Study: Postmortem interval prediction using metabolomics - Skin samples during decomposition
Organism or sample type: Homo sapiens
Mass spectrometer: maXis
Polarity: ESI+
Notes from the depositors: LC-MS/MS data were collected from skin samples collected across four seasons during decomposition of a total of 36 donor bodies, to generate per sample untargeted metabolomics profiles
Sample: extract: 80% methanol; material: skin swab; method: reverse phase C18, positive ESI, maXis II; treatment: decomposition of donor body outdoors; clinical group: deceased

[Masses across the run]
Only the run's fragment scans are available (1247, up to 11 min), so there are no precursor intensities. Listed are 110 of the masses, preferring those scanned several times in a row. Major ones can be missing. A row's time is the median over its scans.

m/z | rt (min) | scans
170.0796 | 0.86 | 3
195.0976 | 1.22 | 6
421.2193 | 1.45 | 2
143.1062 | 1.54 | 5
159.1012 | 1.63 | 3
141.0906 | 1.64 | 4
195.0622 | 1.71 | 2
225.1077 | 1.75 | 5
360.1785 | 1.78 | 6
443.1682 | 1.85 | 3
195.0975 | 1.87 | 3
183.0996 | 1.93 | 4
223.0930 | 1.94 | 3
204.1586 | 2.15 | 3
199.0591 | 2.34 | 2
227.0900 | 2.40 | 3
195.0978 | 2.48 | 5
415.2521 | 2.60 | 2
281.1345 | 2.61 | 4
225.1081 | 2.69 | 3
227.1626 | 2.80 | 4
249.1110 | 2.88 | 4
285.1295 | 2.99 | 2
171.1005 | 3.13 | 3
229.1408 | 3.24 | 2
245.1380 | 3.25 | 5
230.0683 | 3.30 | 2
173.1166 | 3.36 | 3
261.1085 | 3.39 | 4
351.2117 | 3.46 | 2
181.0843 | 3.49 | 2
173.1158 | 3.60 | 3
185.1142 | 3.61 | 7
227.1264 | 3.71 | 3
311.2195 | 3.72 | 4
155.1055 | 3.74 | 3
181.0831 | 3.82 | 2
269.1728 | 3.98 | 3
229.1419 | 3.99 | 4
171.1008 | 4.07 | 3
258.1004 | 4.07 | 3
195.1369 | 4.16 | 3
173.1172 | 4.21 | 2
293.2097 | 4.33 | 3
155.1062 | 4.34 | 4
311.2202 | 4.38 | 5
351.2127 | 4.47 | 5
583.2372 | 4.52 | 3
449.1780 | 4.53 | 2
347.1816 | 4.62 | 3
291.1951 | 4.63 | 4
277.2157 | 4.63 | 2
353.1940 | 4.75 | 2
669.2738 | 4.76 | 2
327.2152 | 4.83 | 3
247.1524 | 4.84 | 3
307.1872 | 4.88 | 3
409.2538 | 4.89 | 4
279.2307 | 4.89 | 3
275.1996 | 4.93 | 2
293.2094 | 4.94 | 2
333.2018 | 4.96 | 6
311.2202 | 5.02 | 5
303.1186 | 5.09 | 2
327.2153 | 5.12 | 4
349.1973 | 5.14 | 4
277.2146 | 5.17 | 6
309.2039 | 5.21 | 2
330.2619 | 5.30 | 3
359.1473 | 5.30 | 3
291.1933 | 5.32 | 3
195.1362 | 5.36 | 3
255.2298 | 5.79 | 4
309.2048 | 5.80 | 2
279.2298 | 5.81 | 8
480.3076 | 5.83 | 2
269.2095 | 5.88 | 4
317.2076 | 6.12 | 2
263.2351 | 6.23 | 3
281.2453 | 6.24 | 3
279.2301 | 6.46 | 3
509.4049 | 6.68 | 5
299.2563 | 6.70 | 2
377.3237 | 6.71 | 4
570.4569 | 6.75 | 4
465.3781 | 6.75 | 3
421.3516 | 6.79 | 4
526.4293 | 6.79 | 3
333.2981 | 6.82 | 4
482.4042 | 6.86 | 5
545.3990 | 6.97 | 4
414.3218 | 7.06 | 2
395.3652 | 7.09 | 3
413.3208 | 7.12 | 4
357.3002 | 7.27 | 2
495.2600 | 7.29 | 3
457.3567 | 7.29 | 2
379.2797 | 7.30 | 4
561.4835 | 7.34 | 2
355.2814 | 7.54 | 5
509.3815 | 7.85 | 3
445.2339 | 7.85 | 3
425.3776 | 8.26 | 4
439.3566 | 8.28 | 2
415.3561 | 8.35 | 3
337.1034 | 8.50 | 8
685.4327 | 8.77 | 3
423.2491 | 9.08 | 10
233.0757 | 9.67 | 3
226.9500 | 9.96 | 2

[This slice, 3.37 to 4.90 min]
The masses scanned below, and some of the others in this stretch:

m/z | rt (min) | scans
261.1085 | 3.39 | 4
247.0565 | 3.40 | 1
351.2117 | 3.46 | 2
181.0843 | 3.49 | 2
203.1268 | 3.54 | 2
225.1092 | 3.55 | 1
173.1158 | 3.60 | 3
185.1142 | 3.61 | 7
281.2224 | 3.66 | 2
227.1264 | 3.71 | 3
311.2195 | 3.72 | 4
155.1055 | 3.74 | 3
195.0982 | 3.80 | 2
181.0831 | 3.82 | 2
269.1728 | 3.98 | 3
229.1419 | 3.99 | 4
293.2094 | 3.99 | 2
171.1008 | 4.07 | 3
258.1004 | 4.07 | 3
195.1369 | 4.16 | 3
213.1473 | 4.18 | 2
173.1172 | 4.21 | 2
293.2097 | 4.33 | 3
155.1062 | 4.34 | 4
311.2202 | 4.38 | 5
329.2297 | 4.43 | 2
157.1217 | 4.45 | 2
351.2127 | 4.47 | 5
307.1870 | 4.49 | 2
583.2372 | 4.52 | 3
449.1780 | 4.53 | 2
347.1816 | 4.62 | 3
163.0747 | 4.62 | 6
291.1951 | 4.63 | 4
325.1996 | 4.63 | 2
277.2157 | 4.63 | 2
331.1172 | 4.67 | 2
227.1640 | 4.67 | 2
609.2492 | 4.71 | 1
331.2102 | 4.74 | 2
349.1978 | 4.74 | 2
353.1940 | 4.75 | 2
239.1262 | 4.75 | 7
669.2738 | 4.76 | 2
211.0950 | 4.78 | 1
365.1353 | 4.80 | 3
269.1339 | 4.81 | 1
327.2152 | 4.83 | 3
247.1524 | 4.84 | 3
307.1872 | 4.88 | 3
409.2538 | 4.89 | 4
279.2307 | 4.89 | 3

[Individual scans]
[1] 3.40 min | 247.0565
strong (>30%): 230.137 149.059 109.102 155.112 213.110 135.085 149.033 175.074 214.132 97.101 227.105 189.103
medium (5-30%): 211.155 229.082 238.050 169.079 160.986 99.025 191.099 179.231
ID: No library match. No formula scored well.

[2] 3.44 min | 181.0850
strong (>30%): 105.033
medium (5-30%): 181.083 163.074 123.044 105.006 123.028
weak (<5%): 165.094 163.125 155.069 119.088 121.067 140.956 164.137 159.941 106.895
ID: Ion C10H13O3+, likely [M+H]+ of C10H12O3; structure open.
Peak formulas, by exact mass: m/z 163.074 C10H11O2+ (loss of H2O) | m/z 123.044 C7H7O2+ (loss of C3H6O) | m/z 105.033 C7H5O+ (loss of C3H8O2)
Possible structures for C10H12O3 [M+H]+ (probability): 2-hydroxypropyl benzoate, CC(O)COC(=O)c1ccccc1 (11%) | 3-hydroxypropyl benzoate, O=C(OCCCO)c1ccccc1 (7%) | not listed (82%)

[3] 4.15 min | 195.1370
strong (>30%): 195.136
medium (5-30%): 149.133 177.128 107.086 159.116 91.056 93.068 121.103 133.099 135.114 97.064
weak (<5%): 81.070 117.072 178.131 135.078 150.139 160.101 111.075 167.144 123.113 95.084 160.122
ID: The ion is C12H19O2+.
Peak formulas, by exact mass: m/z 195.136 C12H19O2+ precursor | m/z 177.128 C12H17O+ (loss of H2O) | m/z 167.144 C11H19O+ (loss of CO) | m/z 159.116 C12H15+ (loss of 2 H2O) | m/z 149.133 C11H17+ (loss of CH2O2) | m/z 121.103 C9H13+ (loss of C3H6O2) | m/z 117.072 C9H9+ | m/z 107.086 C8H11+ (loss of C4H8O2) | m/z 97.064 C6H9O+ (loss of C6H10O) | m/z 81.070 C6H9+ (loss of C6H10O2)

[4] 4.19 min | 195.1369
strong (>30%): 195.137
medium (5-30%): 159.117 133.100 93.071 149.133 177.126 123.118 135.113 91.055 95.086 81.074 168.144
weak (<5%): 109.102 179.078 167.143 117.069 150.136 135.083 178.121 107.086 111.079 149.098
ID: The ion is C12H19O2+.
Peak formulas, by exact mass: m/z 195.137 C12H19O2+ precursor | m/z 177.126 C12H17O+ (loss of H2O) | m/z 167.143 C11H19O+ (loss of CO) | m/z 159.117 C12H15+ (loss of 2 H2O) | m/z 149.133 C11H17+ (loss of CH2O2) | m/z 133.100 C10H13+ (loss of C2H6O2) | m/z 123.118 C9H15+ (loss of C3H4O2) | m/z 117.069 C9H9+ | m/z 109.102 C8H13+ (loss of C4H6O2) | m/z 107.086 C8H11+ (loss of C4H8O2) | m/z 95.086 C7H11+ (loss of C5H8O2) | m/z 93.071 C7H9+ (loss of C5H10O2) | m/z 91.055 C7H7+ (loss of C5H12O2)

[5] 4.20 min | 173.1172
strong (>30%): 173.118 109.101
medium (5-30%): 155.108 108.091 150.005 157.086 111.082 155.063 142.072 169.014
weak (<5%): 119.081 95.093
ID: Ion C9H17O3+, likely [M+H]+ of C9H16O3; structure open.
Peak formulas, by exact mass: m/z 173.118 C9H17O3+ precursor | m/z 157.086 C8H13O3+ (loss of CH4) | m/z 155.108 C9H15O2+ (loss of H2O) | m/z 111.082 C7H11O+ (loss of C2H6O2) | m/z 109.101 C8H13+ (loss of CH2O2 + H2O)
Possible structures for C9H16O3 [M+H]+ (probability): Hexacyclonate, O=C(O)CC1(CO)CCCCC1 (43%) | 2,2-dimethyl-5-(2-methylpropyl)-1,3-dioxolan-4-one, CC(C)CC1OC(C)(C)OC1=O (4%) | 5-hydroxy-3,5,7-trimethyloxepan-2-one, CC1CC(C)(O)CC(C)C(=O)O1 (3%) | not listed (50%)

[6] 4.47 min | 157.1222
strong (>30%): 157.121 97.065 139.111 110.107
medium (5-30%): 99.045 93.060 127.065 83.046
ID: Ion C9H17O2+, likely [M+H]+ of C9H16O2; structure open.
Peak formulas, by exact mass: m/z 157.121 C9H17O2+ precursor | m/z 139.111 C9H15O+ (loss of H2O) | m/z 99.045 C5H7O2+ (loss of C4H10) | m/z 97.065 C6H9O+ (loss of C3H8O)
Possible structures for C9H16O2 [M+H]+ (probability): Allyl 2-ethylbutyrate, C=CCOC(=O)C(CC)CC (43%) | ethyl 2-heptenoate, CCCCC=CC(=O)OCC (4%) | 2-(2,3-dihydrofuran-5-yl)pentan-2-ol, CCCC(C)(O)C1=CCCO1 (3%) | not listed (50%)

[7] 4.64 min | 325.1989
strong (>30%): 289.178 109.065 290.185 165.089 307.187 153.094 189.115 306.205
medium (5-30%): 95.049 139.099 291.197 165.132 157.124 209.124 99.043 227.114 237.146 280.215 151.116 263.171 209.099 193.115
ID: Ion formula probably C18H29O5+. A better scan would help confirm this. Much of the strong signal is not assigned to this ion.

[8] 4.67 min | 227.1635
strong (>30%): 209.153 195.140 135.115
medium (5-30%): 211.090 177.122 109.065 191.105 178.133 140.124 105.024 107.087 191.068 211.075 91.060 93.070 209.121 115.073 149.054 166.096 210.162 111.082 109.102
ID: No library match. Candidate ion formulas, none certain: C13H23O3+, score 0.91. If C13H23O3+: assigned product ions: 209.153 C13H21O2+, 195.140 C12H19O2+, 135.115 C10H15+, 111.082 C7H11O+, 109.102 C8H13+, 109.065 C7H9O+, 107.087 C8H11+, 93.070 C7H9+. Precursor loses H2O to 209.153, CH4O to 195.140.

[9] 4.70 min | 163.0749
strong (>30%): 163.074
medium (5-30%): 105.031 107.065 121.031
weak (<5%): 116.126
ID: Ion formula probably C10H11O2+. May be an in-source fragment.

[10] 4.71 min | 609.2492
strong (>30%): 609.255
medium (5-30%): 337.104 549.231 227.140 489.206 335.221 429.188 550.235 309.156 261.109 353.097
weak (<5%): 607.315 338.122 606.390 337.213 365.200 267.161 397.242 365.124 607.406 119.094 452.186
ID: Ion formula probably C28H42NaO13+.
Peak formulas, by exact mass: m/z 609.255 C28H42NaO13+ precursor | m/z 549.231 C26H38NaO11+ (loss of C2H4O2) | m/z 489.206 C24H34NaO9+ (loss of C4H8O4) | m/z 429.188 C22H30NaO7+ (loss of C6H12O6) | m/z 397.242 C18H37O9+ | m/z 365.200 C20H29O6+ | m/z 309.156 C13H25O8+ | m/z 267.161 C15H23O4+ | m/z 261.109 C13H18NaO4+ | m/z 227.140 C14H20NaO+
Possible structures for C28H42O13 [M+Na]+ (probability): Taxumairol O, CC(=O)OC1CC2(O)C(O)C3C(O)(CO)C(O)CC(OC(C)=O)C3(C)C(OC(C)=O)C(OC(C)=O)C(=C1C)C2(C)C (10%) | not listed (90%)

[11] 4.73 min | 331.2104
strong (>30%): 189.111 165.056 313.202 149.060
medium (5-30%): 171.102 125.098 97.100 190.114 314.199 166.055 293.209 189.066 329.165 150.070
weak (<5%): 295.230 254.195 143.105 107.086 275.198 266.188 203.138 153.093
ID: Ion C17H31O6+, likely [M+H]+ of C17H30O6; structure open.
Peak formulas, by exact mass: m/z 313.202 C17H29O5+ (loss of H2O) | m/z 189.111 C9H17O4+ (loss of C8H14O2) | m/z 171.102 C9H15O3+ (loss of C8H16O3) | m/z 165.056 C9H9O3+ | m/z 149.060 C9H9O2+ | m/z 143.105 C8H15O2+ (loss of C9H16O4) | m/z 107.086 C8H11+ | m/z 97.100 C7H13+

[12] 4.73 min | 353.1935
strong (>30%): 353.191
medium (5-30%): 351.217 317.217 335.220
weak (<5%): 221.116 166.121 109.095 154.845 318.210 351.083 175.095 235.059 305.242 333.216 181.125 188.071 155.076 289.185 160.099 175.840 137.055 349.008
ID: Elutes with scan 11, and together they fit one molecule, C17H30O6, as [M+H]+ there and [M+Na]+ here. So this ion is probably C17H30NaO6+.

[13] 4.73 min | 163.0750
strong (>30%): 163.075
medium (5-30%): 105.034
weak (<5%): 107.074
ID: The ion is C10H11O2+. May be an in-source fragment.
Peak formulas, by exact mass: m/z 163.075 C10H11O2+ precursor | m/z 105.034 C7H5O+ (loss of C3H6O)

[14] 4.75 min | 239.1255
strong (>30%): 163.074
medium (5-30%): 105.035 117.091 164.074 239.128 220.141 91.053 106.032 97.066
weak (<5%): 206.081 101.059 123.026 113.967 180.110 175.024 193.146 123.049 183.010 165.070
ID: Ion C13H19O4+, likely [M+H]+ of C13H18O4; structure open. Class: Benzene and substituted derivatives.
Peak formulas, by exact mass: m/z 239.128 C13H19O4+ precursor | m/z 163.074 C10H11O2+ (loss of C3H8O2) | m/z 117.091 C6H13O2+ (loss of C7H6O2) | m/z 105.035 C7H5O+ (loss of C6H14O3) | m/z 101.059 C5H9O2+ (loss of C8H10O2) | m/z 97.066 C6H9O+ (loss of C7H10O3) | m/z 91.053 C7H7+ (loss of C6H12O4)

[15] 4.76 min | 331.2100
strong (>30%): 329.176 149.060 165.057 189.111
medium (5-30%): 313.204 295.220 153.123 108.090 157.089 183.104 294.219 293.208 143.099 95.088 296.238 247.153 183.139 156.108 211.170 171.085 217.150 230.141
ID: The ion is C17H31O6+. A better scan would help confirm this. Much of the strong signal is not assigned to this ion.

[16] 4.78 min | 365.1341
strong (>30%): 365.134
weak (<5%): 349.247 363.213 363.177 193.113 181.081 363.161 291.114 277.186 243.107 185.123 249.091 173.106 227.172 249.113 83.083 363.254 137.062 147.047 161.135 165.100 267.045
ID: Ion formula probably C20H22NaO5+. Another ion of the same compound would help confirm this.

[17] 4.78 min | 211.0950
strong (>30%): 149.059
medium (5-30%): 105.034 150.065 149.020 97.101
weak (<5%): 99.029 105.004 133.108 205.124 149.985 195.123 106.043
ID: [M+H]+ of C11H14O4, probably 2-(2-Hydroxyethoxy)ethyl benzoate, O=C(OCCOCCO)c1ccccc1. Class: Benzene and substituted derivatives. A better scan would help confirm this.
Peak formulas, by exact mass: m/z 149.059 C9H9O2+ (piece *CCOC(=O)c1ccccc1) | m/z 105.034 C7H5O+ benzoyl | m/z 97.101 C7H13+ (loss of C4H2O4)
Possible structures for C11H14O4 [M+H]+ (probability): 2-(2-Hydroxyethoxy)ethyl benzoate, O=C(OCCOCCO)c1ccccc1 (77%) | not listed (23%)

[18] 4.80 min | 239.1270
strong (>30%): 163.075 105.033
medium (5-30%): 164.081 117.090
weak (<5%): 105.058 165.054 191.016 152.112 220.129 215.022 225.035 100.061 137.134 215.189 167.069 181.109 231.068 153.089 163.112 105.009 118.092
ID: Ion C13H19O4+, likely [M+H]+ of C13H18O4; structure open. Class: Benzene and substituted derivatives.
Peak formulas, by exact mass: m/z 163.075 C10H11O2+ (loss of C3H8O2) | m/z 117.090 C6H13O2+ (loss of C7H6O2) | m/z 105.033 C7H5O+ (loss of C6H14O3)

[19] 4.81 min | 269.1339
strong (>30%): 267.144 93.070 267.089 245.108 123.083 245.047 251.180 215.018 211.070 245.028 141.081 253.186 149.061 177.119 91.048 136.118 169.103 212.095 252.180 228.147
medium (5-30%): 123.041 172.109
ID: The ion is C12H22NaO5+. Another ion of the same compound would help confirm this.

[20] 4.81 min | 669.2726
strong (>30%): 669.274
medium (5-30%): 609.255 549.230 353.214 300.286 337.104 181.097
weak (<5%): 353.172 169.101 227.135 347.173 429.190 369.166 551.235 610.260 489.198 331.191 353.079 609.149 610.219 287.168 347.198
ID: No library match. No formula scored well. Precursor loses C2H4O2 to 609.255.

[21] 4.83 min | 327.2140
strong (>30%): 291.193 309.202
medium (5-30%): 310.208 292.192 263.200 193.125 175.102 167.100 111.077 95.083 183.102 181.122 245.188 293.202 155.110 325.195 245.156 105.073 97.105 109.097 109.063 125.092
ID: The ion is C18H31O5+. A better scan would help confirm this.

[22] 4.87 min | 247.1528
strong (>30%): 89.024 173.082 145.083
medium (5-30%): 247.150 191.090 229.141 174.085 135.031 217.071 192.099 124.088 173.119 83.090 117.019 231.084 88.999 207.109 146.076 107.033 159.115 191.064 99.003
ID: [M+H]+ of C12H22O5, probably dibutyl (s)-malate, CCCCOC(=O)CC(O)C(=O)OCCCC.
Peak formulas, by exact mass: m/z 229.141 C12H21O4+ (loss of H2O) | m/z 191.090 C8H15O5+ (loss of C4H8) | m/z 173.082 C8H13O4+ (loss of C4H10O) | m/z 117.019 C4H5O4+ (loss of C8H18O) | m/z 107.033 C3H7O4+ (loss of C9H16O) | m/z 89.024 C3H5O3+ (loss of C9H18O2)
Possible structures for C12H22O5 [M+H]+ (probability): dibutyl (s)-malate, CCCCOC(=O)CC(O)C(=O)OCCCC (71%) | not listed (29%)

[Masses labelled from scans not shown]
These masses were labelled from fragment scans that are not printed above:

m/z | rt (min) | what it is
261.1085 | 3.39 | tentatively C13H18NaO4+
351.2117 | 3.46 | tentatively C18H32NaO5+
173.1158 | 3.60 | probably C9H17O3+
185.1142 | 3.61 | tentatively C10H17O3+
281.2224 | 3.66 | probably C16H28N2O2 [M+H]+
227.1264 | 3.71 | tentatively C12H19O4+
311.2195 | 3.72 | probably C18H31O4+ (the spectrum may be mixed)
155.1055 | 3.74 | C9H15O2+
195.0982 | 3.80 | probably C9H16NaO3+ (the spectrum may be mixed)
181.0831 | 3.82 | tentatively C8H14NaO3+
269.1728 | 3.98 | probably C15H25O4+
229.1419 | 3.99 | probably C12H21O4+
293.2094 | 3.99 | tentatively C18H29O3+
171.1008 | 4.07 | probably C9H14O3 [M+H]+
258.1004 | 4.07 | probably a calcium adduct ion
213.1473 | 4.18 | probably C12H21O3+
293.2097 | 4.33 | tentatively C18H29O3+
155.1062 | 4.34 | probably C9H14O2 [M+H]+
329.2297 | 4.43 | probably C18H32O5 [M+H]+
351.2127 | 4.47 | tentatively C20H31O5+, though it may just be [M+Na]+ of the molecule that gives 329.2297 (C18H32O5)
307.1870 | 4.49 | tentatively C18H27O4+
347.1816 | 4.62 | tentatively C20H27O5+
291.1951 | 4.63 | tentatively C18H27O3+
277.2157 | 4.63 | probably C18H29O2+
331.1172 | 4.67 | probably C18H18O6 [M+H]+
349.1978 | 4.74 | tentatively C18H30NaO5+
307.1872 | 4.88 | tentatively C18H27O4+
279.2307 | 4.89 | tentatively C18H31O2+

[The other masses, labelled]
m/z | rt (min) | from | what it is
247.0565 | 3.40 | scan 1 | no label
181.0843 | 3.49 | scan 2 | probably C10H12O3 [M+H]+
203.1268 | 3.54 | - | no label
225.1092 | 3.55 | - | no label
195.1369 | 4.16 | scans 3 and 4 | C12H19O2+
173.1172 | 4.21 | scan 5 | probably C9H16O3 [M+H]+
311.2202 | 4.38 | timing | probably [M+H-H2O]+ of the molecule that gives 329.2297 (C18H32O5)
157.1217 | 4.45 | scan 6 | probably C9H16O2 [M+H]+
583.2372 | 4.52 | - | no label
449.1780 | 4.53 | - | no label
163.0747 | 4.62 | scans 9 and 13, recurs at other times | tentatively C10H11O2+ (perhaps background, or a peak's tail)
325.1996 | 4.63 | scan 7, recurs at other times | tentatively C18H29O5+ (the spectrum may be mixed) (perhaps background, or a peak's tail)
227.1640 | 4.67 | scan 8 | no label
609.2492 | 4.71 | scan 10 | tentatively C28H42NaO13+
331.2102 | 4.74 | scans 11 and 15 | probably C17H30O6 [M+H]+
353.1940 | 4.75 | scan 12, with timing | probably [M+Na]+ of the molecule that gives 331.2102 (C17H30O6)
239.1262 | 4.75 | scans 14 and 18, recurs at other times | probably C13H18O4 [M+H]+ (perhaps background, or a peak's tail)
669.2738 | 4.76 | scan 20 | no label
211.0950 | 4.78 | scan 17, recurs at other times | likely 2-(2-Hydroxyethoxy)ethyl benzoate, C11H14O4 [M+H]+, usually a lab contaminant (perhaps background, or a peak's tail)
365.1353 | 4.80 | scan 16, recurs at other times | tentatively C20H22NaO5+ (perhaps background, or a peak's tail)
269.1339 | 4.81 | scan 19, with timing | probably [M+Na]+ of the molecule that gives 247.1524 (likely dibutyl (s)-malate), usually a lab contaminant
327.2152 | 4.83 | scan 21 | probably C18H31O5+
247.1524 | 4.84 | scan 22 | likely dibutyl (s)-malate, C12H22O5 [M+H]+, usually a lab contaminant
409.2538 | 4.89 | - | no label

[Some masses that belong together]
- At 4.43 min, 2 masses probably come from one molecule, C18H32O5: 329.2297 [M+H]+ and 311.2202 [M+H-H2O]+.
- At 4.74 min, 2 masses probably come from one molecule, C17H30O6: 331.2102 [M+H]+ and 353.1940 [M+Na]+.
- At 4.84 min, 2 masses probably come from one molecule, likely dibutyl (s)-malate (C12H22O5), usually a lab contaminant: 247.1524 [M+H]+ and 269.1339 [M+Na]+.